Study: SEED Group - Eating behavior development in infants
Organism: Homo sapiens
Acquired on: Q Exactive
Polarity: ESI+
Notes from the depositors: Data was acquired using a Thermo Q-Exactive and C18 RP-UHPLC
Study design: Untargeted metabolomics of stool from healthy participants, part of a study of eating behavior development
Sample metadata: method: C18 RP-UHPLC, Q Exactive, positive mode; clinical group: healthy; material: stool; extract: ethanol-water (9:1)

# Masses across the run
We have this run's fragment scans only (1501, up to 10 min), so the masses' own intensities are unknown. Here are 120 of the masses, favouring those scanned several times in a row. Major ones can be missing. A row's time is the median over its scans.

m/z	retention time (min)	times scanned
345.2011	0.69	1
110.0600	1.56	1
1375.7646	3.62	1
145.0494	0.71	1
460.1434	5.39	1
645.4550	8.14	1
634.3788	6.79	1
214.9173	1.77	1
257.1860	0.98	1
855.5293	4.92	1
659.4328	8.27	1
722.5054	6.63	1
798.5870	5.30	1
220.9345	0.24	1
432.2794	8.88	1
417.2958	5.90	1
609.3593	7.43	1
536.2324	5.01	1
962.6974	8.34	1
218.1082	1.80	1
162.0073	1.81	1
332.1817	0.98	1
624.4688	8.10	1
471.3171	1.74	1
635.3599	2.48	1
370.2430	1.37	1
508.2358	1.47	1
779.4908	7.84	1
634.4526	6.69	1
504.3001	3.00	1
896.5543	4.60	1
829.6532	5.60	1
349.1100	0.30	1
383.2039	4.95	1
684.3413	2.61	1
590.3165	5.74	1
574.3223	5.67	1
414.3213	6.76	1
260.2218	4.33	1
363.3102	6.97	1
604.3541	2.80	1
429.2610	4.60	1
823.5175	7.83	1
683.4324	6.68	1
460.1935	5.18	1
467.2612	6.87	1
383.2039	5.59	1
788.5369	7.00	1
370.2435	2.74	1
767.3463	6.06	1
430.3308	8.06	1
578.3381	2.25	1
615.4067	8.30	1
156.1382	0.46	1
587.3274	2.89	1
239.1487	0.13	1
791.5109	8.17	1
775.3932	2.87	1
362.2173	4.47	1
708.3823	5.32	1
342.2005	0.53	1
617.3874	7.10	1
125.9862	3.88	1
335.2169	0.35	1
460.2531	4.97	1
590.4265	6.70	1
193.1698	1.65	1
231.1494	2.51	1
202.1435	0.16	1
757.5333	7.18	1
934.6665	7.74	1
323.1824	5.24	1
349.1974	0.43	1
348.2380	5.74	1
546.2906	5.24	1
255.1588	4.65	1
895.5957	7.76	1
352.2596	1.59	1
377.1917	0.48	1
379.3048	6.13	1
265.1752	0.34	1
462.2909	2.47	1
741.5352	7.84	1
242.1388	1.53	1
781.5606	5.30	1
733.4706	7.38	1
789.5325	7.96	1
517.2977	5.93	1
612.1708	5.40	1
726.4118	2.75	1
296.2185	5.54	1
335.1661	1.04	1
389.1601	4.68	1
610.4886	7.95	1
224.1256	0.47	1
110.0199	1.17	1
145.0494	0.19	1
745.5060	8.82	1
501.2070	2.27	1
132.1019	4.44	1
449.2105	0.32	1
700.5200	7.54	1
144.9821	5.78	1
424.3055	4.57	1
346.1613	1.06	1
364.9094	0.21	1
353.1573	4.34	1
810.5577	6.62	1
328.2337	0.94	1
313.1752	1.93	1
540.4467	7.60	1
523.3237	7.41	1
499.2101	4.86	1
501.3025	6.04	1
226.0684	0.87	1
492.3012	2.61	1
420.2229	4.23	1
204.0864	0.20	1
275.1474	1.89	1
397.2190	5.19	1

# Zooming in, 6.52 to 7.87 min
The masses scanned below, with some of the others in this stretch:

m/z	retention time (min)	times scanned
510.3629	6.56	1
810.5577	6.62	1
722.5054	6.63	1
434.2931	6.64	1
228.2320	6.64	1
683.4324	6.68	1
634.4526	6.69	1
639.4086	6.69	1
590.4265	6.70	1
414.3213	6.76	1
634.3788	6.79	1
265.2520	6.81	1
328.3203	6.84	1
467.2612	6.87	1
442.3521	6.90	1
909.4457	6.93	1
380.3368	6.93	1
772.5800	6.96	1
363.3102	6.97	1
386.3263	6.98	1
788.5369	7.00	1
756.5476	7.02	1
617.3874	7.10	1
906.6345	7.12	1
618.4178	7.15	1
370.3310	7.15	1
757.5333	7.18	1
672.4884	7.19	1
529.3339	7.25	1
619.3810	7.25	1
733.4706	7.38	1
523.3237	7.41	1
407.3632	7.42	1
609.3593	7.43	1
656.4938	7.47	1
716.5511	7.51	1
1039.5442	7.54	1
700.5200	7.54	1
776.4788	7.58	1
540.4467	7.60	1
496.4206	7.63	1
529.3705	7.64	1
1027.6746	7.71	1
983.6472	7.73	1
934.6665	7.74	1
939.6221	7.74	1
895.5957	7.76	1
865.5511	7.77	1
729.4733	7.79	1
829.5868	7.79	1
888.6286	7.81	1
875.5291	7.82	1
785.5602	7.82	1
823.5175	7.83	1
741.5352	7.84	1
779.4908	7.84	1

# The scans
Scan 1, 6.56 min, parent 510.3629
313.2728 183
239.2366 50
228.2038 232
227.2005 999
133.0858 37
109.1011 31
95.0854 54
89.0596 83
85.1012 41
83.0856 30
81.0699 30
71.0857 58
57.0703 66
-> Likely formula C25H48O9 ([M+NH4]+, ion C25H52NO9+). Estimated probability 0.75.
Assigned peaks: 57.0703: C4H9+ | 71.0857: C5H11+ | 85.1012: C6H13+ | 89.0596: C4H9O2+ | 95.0854: C7H11+ | 227.2005: C14H27O2+ | 239.2366: C16H31O+ | 313.2728: C19H37O3+
Candidates for C25H48O9 [M+NH4]+, with the chance of each: 0.42 CCCCCCCCCCCC(=O)OCCOCCOCCOCCOCCOCCC(=O)O | 0.17 CCCCCCCCCCCC(=O)OCCOCCOCCOCCOCCOCC(=O)OC | 0.41 none of these

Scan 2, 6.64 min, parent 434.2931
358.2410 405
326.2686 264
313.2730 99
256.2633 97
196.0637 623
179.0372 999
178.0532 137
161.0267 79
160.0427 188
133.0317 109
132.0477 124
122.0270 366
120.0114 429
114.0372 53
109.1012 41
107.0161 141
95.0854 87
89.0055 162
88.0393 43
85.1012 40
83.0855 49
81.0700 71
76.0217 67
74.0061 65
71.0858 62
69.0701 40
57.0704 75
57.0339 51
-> Tentatively CCCCCCCCCCCCCCCC(=O)NC(CSCC(O)CO)C(=O)O or a related isomer (C22H43NO5S, [M+H]+). Estimated probability 0.51.
Assigned peaks: 57.0339: C3H5O+ | 57.0704: C4H9+ | 71.0858: C5H11+ | 74.0061: C2H4NS+ | 76.0217: C2H6NS+ | 81.0700: C6H9+ | 83.0855: C6H11+ | 85.1012: C6H13+ | 88.0393: C3H6NO2+ | 89.0055: C3H5OS+ | 95.0854: C7H11+ | 107.0161: C3H7O2S+ | 109.1012: C8H13+ | 114.0372: C5H8NS+ | 120.0114: C3H6NO2S+ | 122.0270: C3H8NO2S+ | 132.0477: C5H10NOS+ | 133.0317: C5H9O2S+ | 160.0427: C6H10NO2S+ | 161.0267: C6H9O3S+ | 178.0532: C6H12NO3S+ | 179.0372: C6H11O4S+ | 196.0637: C6H14NO4S+ | 256.2633: C16H34NO+ | 313.2730: C19H37O3+ | 326.2686: C19H36NO3+ | 358.2410: C19H36NO3S+ (C3H8O2 lost)

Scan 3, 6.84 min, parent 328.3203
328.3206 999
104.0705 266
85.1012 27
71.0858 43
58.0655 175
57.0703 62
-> [M+H]+ of C20H41NO2; probably carboxymethyl-hexadecyl-dimethylazanium, CCCCCCCCCCCCCCCC[N+](C)(C)CC(=O)[O-] or a near isomer. Estimated probability 0.81. Likely class: Carboxylic acids and derivatives.
Assigned peaks: 57.0703: C4H9+ | 58.0655: C3H8N+ | 71.0858: C5H11+ | 85.1012: C6H13+ | 104.0705: C4H10NO2+ | 328.3206: C20H42NO2+ (precursor)

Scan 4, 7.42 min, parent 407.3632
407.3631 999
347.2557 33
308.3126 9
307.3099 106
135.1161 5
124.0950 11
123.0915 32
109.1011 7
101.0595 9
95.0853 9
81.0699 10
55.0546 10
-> Best ion formula, uncertain: C25H47N2O2+. Estimated probability 0.68.
Assigned peaks: 55.0546: C4H7+ | 81.0699: C6H9+ | 95.0853: C7H11+ | 101.0595: C5H9O2+ | 109.1011: C8H13+ | 123.0915: C7H11N2+ | 135.1161: C10H15+ | 307.3099: C20H39N2+ | 407.3631: C25H47N2O2+ (precursor)

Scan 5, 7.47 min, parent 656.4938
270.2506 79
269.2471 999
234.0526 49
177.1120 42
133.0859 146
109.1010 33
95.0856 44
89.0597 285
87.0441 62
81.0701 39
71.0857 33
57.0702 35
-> Likely formula C33H66O11 ([M+NH4]+, ion C33H70NO11+). Estimated probability 0.90.
Assigned peaks: 87.0441: C4H7O2+ | 89.0597: C4H9O2+ | 95.0856: C7H11+ | 177.1120: C8H17O4+ | 269.2471: C17H33O2+
Candidates for C33H66O11 [M+NH4]+, with the chance of each: 0.16 CCCCCCCCCCCCCCC(=O)OCCOCCOCCOCCOCCOCCOCCOCCOCCO (in silico) | 0.03 CC(C)CCCCCCCCCCCC(=O)OCCOCCOCCOCCOCCOCCOCCOCCOCCO (in silico) | 0.81 none of these

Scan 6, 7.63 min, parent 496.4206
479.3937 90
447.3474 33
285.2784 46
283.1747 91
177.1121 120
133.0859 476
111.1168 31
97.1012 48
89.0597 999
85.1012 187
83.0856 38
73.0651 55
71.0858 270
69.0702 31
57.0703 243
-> Tentatively 3,6,9,12,15,18-Hexaoxadotriacontan-1-ol, CCCCCCCCCCCCCCOCCOCCOCCOCCOCCOCCO or a related isomer (C26H54O7, [M+NH4]+). Estimated probability 0.58.
Assigned peaks: 57.0703: C4H9+ | 71.0858: C5H11+ | 73.0651: C4H9O+ | 85.1012: C6H13+ | 97.1012: C7H13+ | 283.1747: C12H27O7+ | 479.3937: C26H55O7+ (NH3 lost)

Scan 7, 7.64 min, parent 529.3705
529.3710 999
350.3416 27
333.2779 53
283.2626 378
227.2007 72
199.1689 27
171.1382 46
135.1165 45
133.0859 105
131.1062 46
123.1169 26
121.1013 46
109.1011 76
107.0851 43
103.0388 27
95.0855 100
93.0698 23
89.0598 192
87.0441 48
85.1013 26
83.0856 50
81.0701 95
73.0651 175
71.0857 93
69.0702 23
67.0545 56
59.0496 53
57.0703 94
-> Small ions: 171.1382 C10H19O2+, 135.1165 C10H15+, 123.1169 C9H15+, 121.1013 C9H13+, 109.1011 C8H13+, 107.0851 C8H11+, 103.0388 C4H7O3+, 95.0855 C7H11+, 93.0698 C7H9+, 89.0598 C4H9O2+, 87.0441 C4H7O2+, 85.1013 C6H13+, 83.0856 C6H11+, 81.0701 C6H9+, 73.0651 C4H9O+, 71.0857 C5H11+, 69.0702 C5H9+, 67.0545 C5H7+, 59.0496 C3H7O+, 57.0703 C4H9+. Possible markers: 89.0598 (polyethylene glycol unit). Formula candidates: C29H53O8+, score 0.12.

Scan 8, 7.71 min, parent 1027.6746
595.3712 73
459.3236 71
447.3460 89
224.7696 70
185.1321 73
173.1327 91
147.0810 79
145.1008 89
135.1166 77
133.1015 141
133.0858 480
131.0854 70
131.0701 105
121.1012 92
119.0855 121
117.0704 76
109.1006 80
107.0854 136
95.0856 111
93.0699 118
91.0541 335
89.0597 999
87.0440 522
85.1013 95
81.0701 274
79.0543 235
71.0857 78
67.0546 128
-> Likely formula C50H100O19 ([M+Na]+, ion C50H100NaO19+). This ion alone may not settle the call. Estimated probability 0.84.
Assigned peaks: 67.0546: C5H7+ | 71.0857: C5H11+ | 79.0543: C6H7+ | 81.0701: C6H9+ | 85.1013: C6H13+ | 87.0440: C4H7O2+ | 89.0597: C4H9O2+ | 91.0541: C7H7+ | 93.0699: C7H9+ | 95.0856: C7H11+ | 107.0854: C8H11+ | 109.1006: C8H13+ | 117.0704: C9H9+ | 119.0855: C9H11+ | 121.1012: C9H13+ | 131.0701: C6H11O3+ | 131.0854: C10H11+ | 135.1166: C10H15+ | 145.1008: C11H13+ | 147.0810: C10H11O+ | 173.1327: C13H17+ | 185.1321: C14H17+ | 595.3712: C29H55O12+

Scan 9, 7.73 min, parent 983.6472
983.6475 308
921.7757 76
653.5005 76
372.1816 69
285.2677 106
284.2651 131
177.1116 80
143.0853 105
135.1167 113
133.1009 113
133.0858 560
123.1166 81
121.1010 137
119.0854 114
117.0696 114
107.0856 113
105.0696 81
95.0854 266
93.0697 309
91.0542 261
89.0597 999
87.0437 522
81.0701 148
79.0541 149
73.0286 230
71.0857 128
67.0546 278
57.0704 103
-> Best ion formula, uncertain: C48H96NaO18+. This ion alone may not settle the call. Estimated probability 0.69.
Assigned peaks: 57.0704: C4H9+ | 67.0546: C5H7+ | 71.0857: C5H11+ | 73.0286: C3H5O2+ | 79.0541: C6H7+ | 81.0701: C6H9+ | 87.0437: C4H7O2+ | 89.0597: C4H9O2+ | 91.0542: C7H7+ | 93.0697: C7H9+ | 95.0854: C7H11+ | 105.0696: C8H9+ | 107.0856: C8H11+ | 117.0696: C9H9+ | 119.0854: C9H11+ | 121.1010: C9H13+ | 123.1166: C9H15+ | 135.1167: C10H15+ | 143.0853: C11H11+ | 177.1116: C8H17O4+ | 983.6475: C48H96NaO18+ (precursor)

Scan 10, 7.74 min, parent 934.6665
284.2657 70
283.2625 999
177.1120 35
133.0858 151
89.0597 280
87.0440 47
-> [M+NH4]+ of C46H92O17; probably CCCCCCCCCCCCCCCC(=O)OCCOCCOCCOCCOCCOCCOCCOCCOCCOCCOCCOCCOCCOCCOCCO or a near isomer. Estimated probability 0.71.
Assigned peaks: 87.0440: C4H7O2+ | 89.0597: C4H9O2+ | 283.2625: C18H35O2+

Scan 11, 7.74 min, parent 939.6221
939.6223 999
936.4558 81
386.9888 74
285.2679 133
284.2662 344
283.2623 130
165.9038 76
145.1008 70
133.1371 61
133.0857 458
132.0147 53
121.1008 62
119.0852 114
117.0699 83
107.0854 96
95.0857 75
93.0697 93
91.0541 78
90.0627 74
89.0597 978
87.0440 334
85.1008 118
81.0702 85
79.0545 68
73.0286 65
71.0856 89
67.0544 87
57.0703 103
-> Comes out with scan 10, and the two masses fit one molecule, C46H92O17, as [M+NH4]+ there and [M+Na]+ here. Tentatively CCCCCCCCCCCCCCCC(=O)OCCOCCOCCOCCOCCOCCOCCOCCOCCOCCOCCOCCOCCOCCOCCO or a related isomer (C46H92O17, [M+Na]+). Estimated probability 0.66. Likely class: Fatty Acyls. This ion alone may not settle the call.
Assigned peaks: 57.0703: C4H9+ | 67.0544: C5H7+ | 71.0856: C5H11+ | 73.0286: C3H5O2+ | 79.0545: C6H7+ | 81.0702: C6H9+ | 85.1008: C6H13+ | 87.0440: C4H7O2+ | 89.0597: C4H9O2+ | 91.0541: C7H7+ | 93.0697: C7H9+ | 95.0857: C7H11+ | 107.0854: C8H11+ | 117.0699: C9H9+ | 119.0852: C9H11+ | 121.1008: C9H13+ | 145.1008: C11H13+ | 283.2623: C18H35O2+ | 939.6223: C46H92NaO17+ (precursor)

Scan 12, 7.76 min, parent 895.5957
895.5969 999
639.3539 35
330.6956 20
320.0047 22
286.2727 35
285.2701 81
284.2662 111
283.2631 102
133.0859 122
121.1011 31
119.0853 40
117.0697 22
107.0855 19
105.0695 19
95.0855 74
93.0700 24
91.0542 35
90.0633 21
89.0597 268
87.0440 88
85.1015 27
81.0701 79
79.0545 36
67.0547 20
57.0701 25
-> Tentatively CCCCCCCCCCCCCCCC(=O)OCCOCCOCCOCCOCCOCCOCCOCCOCCOCCOCCOCCOCCOCCO or a related isomer (C44H88O16, [M+Na]+). This ion alone may not settle the call. Estimated probability 0.56.
Assigned peaks: 57.0701: C4H9+ | 67.0547: C5H7+ | 79.0545: C6H7+ | 81.0701: C6H9+ | 85.1015: C6H13+ | 87.0440: C4H7O2+ | 89.0597: C4H9O2+ | 91.0542: C7H7+ | 93.0700: C7H9+ | 95.0855: C7H11+ | 105.0695: C8H9+ | 107.0855: C8H11+ | 117.0697: C9H9+ | 119.0853: C9H11+ | 121.1011: C9H13+ | 283.2631: C18H35O2+ | 639.3539: C28H56NaO14+ | 895.5969: C44H88NaO16+ (precursor)

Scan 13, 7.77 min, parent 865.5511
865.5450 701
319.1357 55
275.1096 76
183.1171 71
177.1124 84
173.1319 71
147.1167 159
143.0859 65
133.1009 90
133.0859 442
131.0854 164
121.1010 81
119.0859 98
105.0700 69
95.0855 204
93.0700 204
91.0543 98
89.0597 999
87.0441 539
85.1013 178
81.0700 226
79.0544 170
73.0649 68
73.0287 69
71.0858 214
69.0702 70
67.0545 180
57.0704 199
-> Likely formula C42H82O16 ([M+Na]+, ion C42H82NaO16+). This ion alone may not settle the call. Estimated probability 0.88.
Assigned peaks: 57.0704: C4H9+ | 67.0545: C5H7+ | 69.0702: C5H9+ | 71.0858: C5H11+ | 73.0287: C3H5O2+ | 73.0649: C4H9O+ | 79.0544: C6H7+ | 81.0700: C6H9+ | 85.1013: C6H13+ | 87.0441: C4H7O2+ | 89.0597: C4H9O2+ | 91.0543: C7H7+ | 93.0700: C7H9+ | 95.0855: C7H11+ | 105.0700: C8H9+ | 119.0859: C9H11+ | 121.1010: C9H13+ | 131.0854: C10H11+ | 143.0859: C11H11+ | 147.1167: C11H15+ | 173.1319: C13H17+ | 177.1124: C8H17O4+ | 183.1171: C14H15+ | 275.1096: C10H20NaO7+ | 319.1357: C12H24NaO8+ | 865.5450: C42H82NaO16+ (precursor)

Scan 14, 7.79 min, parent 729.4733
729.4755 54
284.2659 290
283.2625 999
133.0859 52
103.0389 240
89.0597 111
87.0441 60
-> Best ion formula, uncertain: C37H70NaO12+. This ion alone may not settle the call. Estimated probability 0.68.
Assigned peaks: 87.0441: C4H7O2+ | 89.0597: C4H9O2+ | 103.0389: C4H7O3+ | 283.2625: C18H35O2+ | 729.4755: C37H70NaO12+ (precursor)

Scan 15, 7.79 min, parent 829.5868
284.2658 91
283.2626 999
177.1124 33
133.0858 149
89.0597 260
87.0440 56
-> Tentatively CCCCCCCCCCCCCCCC(=O)OCCOCCOCCOCCOCCOCCOCCOCCOCCOCCOCCOCCOCCO or a related isomer (C42H84O15, [M+H]+). Estimated probability 0.66.
Assigned peaks: 87.0440: C4H7O2+ | 89.0597: C4H9O2+ | 283.2626: C18H35O2+

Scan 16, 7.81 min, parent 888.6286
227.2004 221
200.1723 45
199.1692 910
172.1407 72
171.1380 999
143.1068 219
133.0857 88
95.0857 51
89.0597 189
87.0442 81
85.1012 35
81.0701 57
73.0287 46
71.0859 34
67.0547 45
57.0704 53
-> Likely formula C44H86O16 ([M+NH4]+, ion C44H90NO16+). Estimated probability 0.75.
Assigned peaks: 57.0704: C4H9+ | 67.0547: C5H7+ | 73.0287: C3H5O2+ | 81.0701: C6H9+ | 87.0442: C4H7O2+ | 89.0597: C4H9O2+ | 95.0857: C7H11+ | 143.1068: C8H15O2+ | 171.1380: C10H19O2+ | 199.1692: C12H23O2+ | 227.2004: C14H27O2+

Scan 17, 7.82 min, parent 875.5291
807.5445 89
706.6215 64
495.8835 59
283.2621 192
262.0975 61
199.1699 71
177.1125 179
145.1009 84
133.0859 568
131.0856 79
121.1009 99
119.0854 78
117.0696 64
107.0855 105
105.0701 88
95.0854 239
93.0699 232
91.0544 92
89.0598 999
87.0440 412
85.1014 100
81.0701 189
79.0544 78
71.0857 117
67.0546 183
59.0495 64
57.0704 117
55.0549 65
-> Small ions: 145.1009 C11H13+, 131.0856 C10H11+, 121.1009 C9H13+, 119.0854 C9H11+, 117.0696 C9H9+, 107.0855 C8H11+, 105.0701 C8H9+, 95.0854 C7H11+, 93.0699 C7H9+, 91.0544 C7H7+, 89.0598 C4H9O2+, 87.0440 C4H7O2+, 85.1014 C6H13+, 81.0701 C6H9+, 79.0544 C6H7+, 71.0857 C5H11+, 67.0546 C5H7+, 59.0495 C3H7O+, 57.0704 C4H9+, 55.0549 C4H7+. Possible markers: 89.0598 (polyethylene glycol unit).

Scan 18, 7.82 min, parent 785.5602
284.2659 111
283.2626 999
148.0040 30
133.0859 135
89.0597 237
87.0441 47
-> [M+H]+ of C40H80O14; probably CCCCCCCCCCCCCCCC(=O)OCCOCCOCCOCCOCCOCCOCCOCCOCCOCCOCCOCCO or a near isomer. Estimated probability 0.72.
Assigned peaks: 87.0441: C4H7O2+ | 89.0597: C4H9O2+ | 283.2626: C18H35O2+

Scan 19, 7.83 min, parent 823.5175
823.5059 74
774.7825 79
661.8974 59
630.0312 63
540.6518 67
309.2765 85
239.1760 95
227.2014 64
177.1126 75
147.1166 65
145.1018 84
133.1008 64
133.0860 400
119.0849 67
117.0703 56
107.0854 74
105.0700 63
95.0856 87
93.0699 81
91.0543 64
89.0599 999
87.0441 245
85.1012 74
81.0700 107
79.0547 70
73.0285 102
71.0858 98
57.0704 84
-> Comes out with scan 18, and the two masses fit one molecule, C40H80O14, as [M+H]+ there and [M+K]+ here. Tentatively CCCCCCCCCCCCCCCC(=O)OCCOCCOCCOCCOCCOCCOCCOCCOCCOCCOCCOCCO or a related isomer (C40H80O14, [M+K]+). This ion alone may not settle the call. Estimated probability 0.60.
Assigned peaks: 57.0704: C4H9+ | 71.0858: C5H11+ | 73.0285: C3H5O2+ | 79.0547: C6H7+ | 81.0700: C6H9+ | 85.1012: C6H13+ | 87.0441: C4H7O2+ | 89.0599: C4H9O2+ | 91.0543: C7H7+ | 93.0699: C7H9+ | 95.0856: C7H11+ | 105.0700: C8H9+ | 107.0854: C8H11+ | 117.0703: C9H9+ | 119.0849: C9H11+ | 145.1018: C11H13+ | 147.1166: C11H15+ | 177.1126: C8H17O4+ | 227.2014: C14H27O2+ | 239.1760: C13H28KO+

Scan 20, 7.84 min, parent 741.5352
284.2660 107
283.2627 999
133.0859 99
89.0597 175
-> [M+H]+ of C38H76O13; probably CCCCCCCCCCCCCCCC(=O)OCCOCCOCCOCCOCCOCCOCCOCCOCCOCCOCCO or a near isomer. Estimated probability 0.74.
Assigned peaks: 89.0597: C4H9O2+ | 283.2627: C18H35O2+

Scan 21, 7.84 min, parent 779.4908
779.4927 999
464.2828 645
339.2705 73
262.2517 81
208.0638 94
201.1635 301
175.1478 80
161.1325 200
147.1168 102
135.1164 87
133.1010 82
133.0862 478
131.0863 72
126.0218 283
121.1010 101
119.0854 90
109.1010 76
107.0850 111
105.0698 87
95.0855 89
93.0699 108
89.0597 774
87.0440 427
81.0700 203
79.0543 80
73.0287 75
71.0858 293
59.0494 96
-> Appears at about the same time as scan 20, and the two masses fit one molecule, C38H76O13, as [M+H]+ there and [M+K]+ here. Tentatively CCCCCCCCCCCCCCCC(=O)OCCOCCOCCOCCOCCOCCOCCOCCOCCOCCOCCO or a related isomer (C38H76O13, [M+K]+). This ion alone may not settle the call. Estimated probability 0.61.
Assigned peaks: 59.0494: C3H7O+ | 71.0858: C5H11+ | 73.0287: C3H5O2+ | 79.0543: C6H7+ | 81.0700: C6H9+ | 87.0440: C4H7O2+ | 89.0597: C4H9O2+ | 93.0699: C7H9+ | 95.0855: C7H11+ | 105.0698: C8H9+ | 107.0850: C8H11+ | 109.1010: C8H13+ | 119.0854: C9H11+ | 121.1010: C9H13+ | 131.0863: C10H11+ | 135.1164: C10H15+ | 147.1168: C11H15+ | 161.1325: C12H17+ | 175.1478: C13H19+ | 201.1635: C15H21+ | 208.0638: C13H13K+• | 779.4927: C38H76KO13+ (precursor)

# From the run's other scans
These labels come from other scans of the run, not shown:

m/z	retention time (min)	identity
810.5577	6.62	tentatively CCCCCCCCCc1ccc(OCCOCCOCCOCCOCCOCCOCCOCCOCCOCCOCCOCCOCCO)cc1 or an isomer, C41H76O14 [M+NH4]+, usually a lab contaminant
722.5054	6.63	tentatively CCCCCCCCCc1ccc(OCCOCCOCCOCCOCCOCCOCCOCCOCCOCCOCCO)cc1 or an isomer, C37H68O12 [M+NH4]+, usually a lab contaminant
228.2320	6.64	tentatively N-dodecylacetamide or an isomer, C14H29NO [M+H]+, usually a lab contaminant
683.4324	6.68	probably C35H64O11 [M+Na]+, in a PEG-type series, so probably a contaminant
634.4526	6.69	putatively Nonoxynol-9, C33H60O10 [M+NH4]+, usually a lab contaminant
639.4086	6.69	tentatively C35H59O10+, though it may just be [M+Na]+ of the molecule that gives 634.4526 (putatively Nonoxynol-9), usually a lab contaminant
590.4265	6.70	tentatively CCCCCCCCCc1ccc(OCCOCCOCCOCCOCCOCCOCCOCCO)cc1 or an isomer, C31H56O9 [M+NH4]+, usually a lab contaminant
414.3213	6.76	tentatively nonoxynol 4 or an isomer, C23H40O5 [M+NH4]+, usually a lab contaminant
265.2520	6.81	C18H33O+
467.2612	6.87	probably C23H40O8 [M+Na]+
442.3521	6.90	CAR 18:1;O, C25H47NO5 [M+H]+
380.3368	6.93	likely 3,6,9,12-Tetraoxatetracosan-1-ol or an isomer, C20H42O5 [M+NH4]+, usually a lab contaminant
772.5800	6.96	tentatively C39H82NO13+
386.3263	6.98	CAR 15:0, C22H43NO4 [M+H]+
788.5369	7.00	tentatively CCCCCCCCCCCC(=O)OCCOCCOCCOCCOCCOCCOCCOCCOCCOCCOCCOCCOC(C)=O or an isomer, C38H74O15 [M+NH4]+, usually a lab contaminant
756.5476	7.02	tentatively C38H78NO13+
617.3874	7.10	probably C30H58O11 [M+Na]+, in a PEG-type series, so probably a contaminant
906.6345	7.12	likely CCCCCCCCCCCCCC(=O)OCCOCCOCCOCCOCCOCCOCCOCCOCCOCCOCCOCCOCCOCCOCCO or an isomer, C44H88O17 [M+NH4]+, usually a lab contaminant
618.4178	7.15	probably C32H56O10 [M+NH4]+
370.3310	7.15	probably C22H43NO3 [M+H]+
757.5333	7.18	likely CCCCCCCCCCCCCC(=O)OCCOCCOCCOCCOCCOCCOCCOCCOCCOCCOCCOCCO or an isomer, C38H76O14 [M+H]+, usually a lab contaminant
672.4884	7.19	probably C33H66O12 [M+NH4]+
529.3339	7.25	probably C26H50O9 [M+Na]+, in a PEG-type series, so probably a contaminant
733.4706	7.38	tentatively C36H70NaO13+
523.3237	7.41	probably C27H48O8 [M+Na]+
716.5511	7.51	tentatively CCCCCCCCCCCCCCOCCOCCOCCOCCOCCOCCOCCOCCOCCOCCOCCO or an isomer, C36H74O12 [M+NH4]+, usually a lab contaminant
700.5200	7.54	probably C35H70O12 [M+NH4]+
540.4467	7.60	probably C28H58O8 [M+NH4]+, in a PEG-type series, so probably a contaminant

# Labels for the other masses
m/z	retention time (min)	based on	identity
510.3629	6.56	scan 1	probably C25H48O9 [M+NH4]+
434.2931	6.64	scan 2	tentatively CCCCCCCCCCCCCCCC(=O)NC(CSCC(O)CO)C(=O)O or an isomer, C22H43NO5S [M+H]+
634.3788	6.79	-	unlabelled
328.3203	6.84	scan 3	likely carboxymethyl-hexadecyl-dimethylazanium or an isomer, C20H41NO2 [M+H]+, usually a lab contaminant
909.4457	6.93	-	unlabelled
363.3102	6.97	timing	probably [M+H]+ of the molecule that gives 380.3368 (likely 3,6,9,12-Tetraoxatetracosan-1-ol or an isomer), usually a lab contaminant
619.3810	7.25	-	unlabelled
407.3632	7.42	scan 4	tentatively C25H47N2O2+
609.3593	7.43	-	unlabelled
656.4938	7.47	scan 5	probably C33H66O11 [M+NH4]+
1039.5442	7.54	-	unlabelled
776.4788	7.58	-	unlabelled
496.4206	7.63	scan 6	tentatively 3,6,9,12,15,18-Hexaoxadotriacontan-1-ol or an isomer, C26H54O7 [M+NH4]+, usually a lab contaminant
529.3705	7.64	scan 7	unlabelled
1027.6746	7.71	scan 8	probably C50H100O19 [M+Na]+
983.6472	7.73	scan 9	tentatively C48H96NaO18+
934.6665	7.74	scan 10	likely CCCCCCCCCCCCCCCC(=O)OCCOCCOCCOCCOCCOCCOCCOCCOCCOCCOCCOCCOCCOCCOCCO or an isomer, C46H92O17 [M+NH4]+, usually a lab contaminant
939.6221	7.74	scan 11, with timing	probably [M+Na]+ of the molecule that gives 934.6665 (C46H92O17), usually a lab contaminant
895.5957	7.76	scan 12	tentatively CCCCCCCCCCCCCCCC(=O)OCCOCCOCCOCCOCCOCCOCCOCCOCCOCCOCCOCCOCCOCCO or an isomer, C44H88O16 [M+Na]+, usually a lab contaminant
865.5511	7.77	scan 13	probably C42H82O16 [M+Na]+
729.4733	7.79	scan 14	tentatively C37H70NaO12+
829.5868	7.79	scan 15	tentatively CCCCCCCCCCCCCCCC(=O)OCCOCCOCCOCCOCCOCCOCCOCCOCCOCCOCCOCCOCCO or an isomer, C42H84O15 [M+H]+, usually a lab contaminant
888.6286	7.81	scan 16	probably C44H86O16 [M+NH4]+
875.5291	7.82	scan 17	unlabelled
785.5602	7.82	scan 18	likely CCCCCCCCCCCCCCCC(=O)OCCOCCOCCOCCOCCOCCOCCOCCOCCOCCOCCOCCO or an isomer, C40H80O14 [M+H]+, usually a lab contaminant
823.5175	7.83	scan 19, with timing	probably [M+K]+ of the molecule that gives 785.5602 (C40H80O14), usually a lab contaminant
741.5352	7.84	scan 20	likely CCCCCCCCCCCCCCCC(=O)OCCOCCOCCOCCOCCOCCOCCOCCOCCOCCOCCO or an isomer, C38H76O13 [M+H]+, usually a lab contaminant
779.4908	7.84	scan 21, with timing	probably [M+K]+ of the molecule that gives 741.5352 (C38H76O13), usually a lab contaminant

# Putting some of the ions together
- At 6.93 min, 2 masses probably come from one molecule, likely 3,6,9,12-Tetraoxatetracosan-1-ol or an isomer (C20H42O5), usually a lab contaminant: 380.3368 [M+NH4]+ and 363.3102 [M+H]+.
- At 7.74 min, 2 masses probably come from one molecule, likely CCCCCCCCCCCCCCCC(=O)OCCOCCOCCOCCOCCOCCOCCOCCOCCOCCOCCOCCOCCOCCOCCO or an isomer (C46H92O17), usually a lab contaminant: 934.6665 [M+NH4]+ and 939.6221 [M+Na]+.
- At 7.82 min, 2 masses probably come from one molecule, likely CCCCCCCCCCCCCCCC(=O)OCCOCCOCCOCCOCCOCCOCCOCCOCCOCCOCCOCCO or an isomer (C40H80O14), usually a lab contaminant: 785.5602 [M+H]+ and 823.5175 [M+K]+.
- At 7.84 min, 2 masses probably come from one molecule, likely CCCCCCCCCCCCCCCC(=O)OCCOCCOCCOCCOCCOCCOCCOCCOCCOCCOCCO or an isomer (C38H76O13), usually a lab contaminant: 741.5352 [M+H]+ and 779.4908 [M+K]+.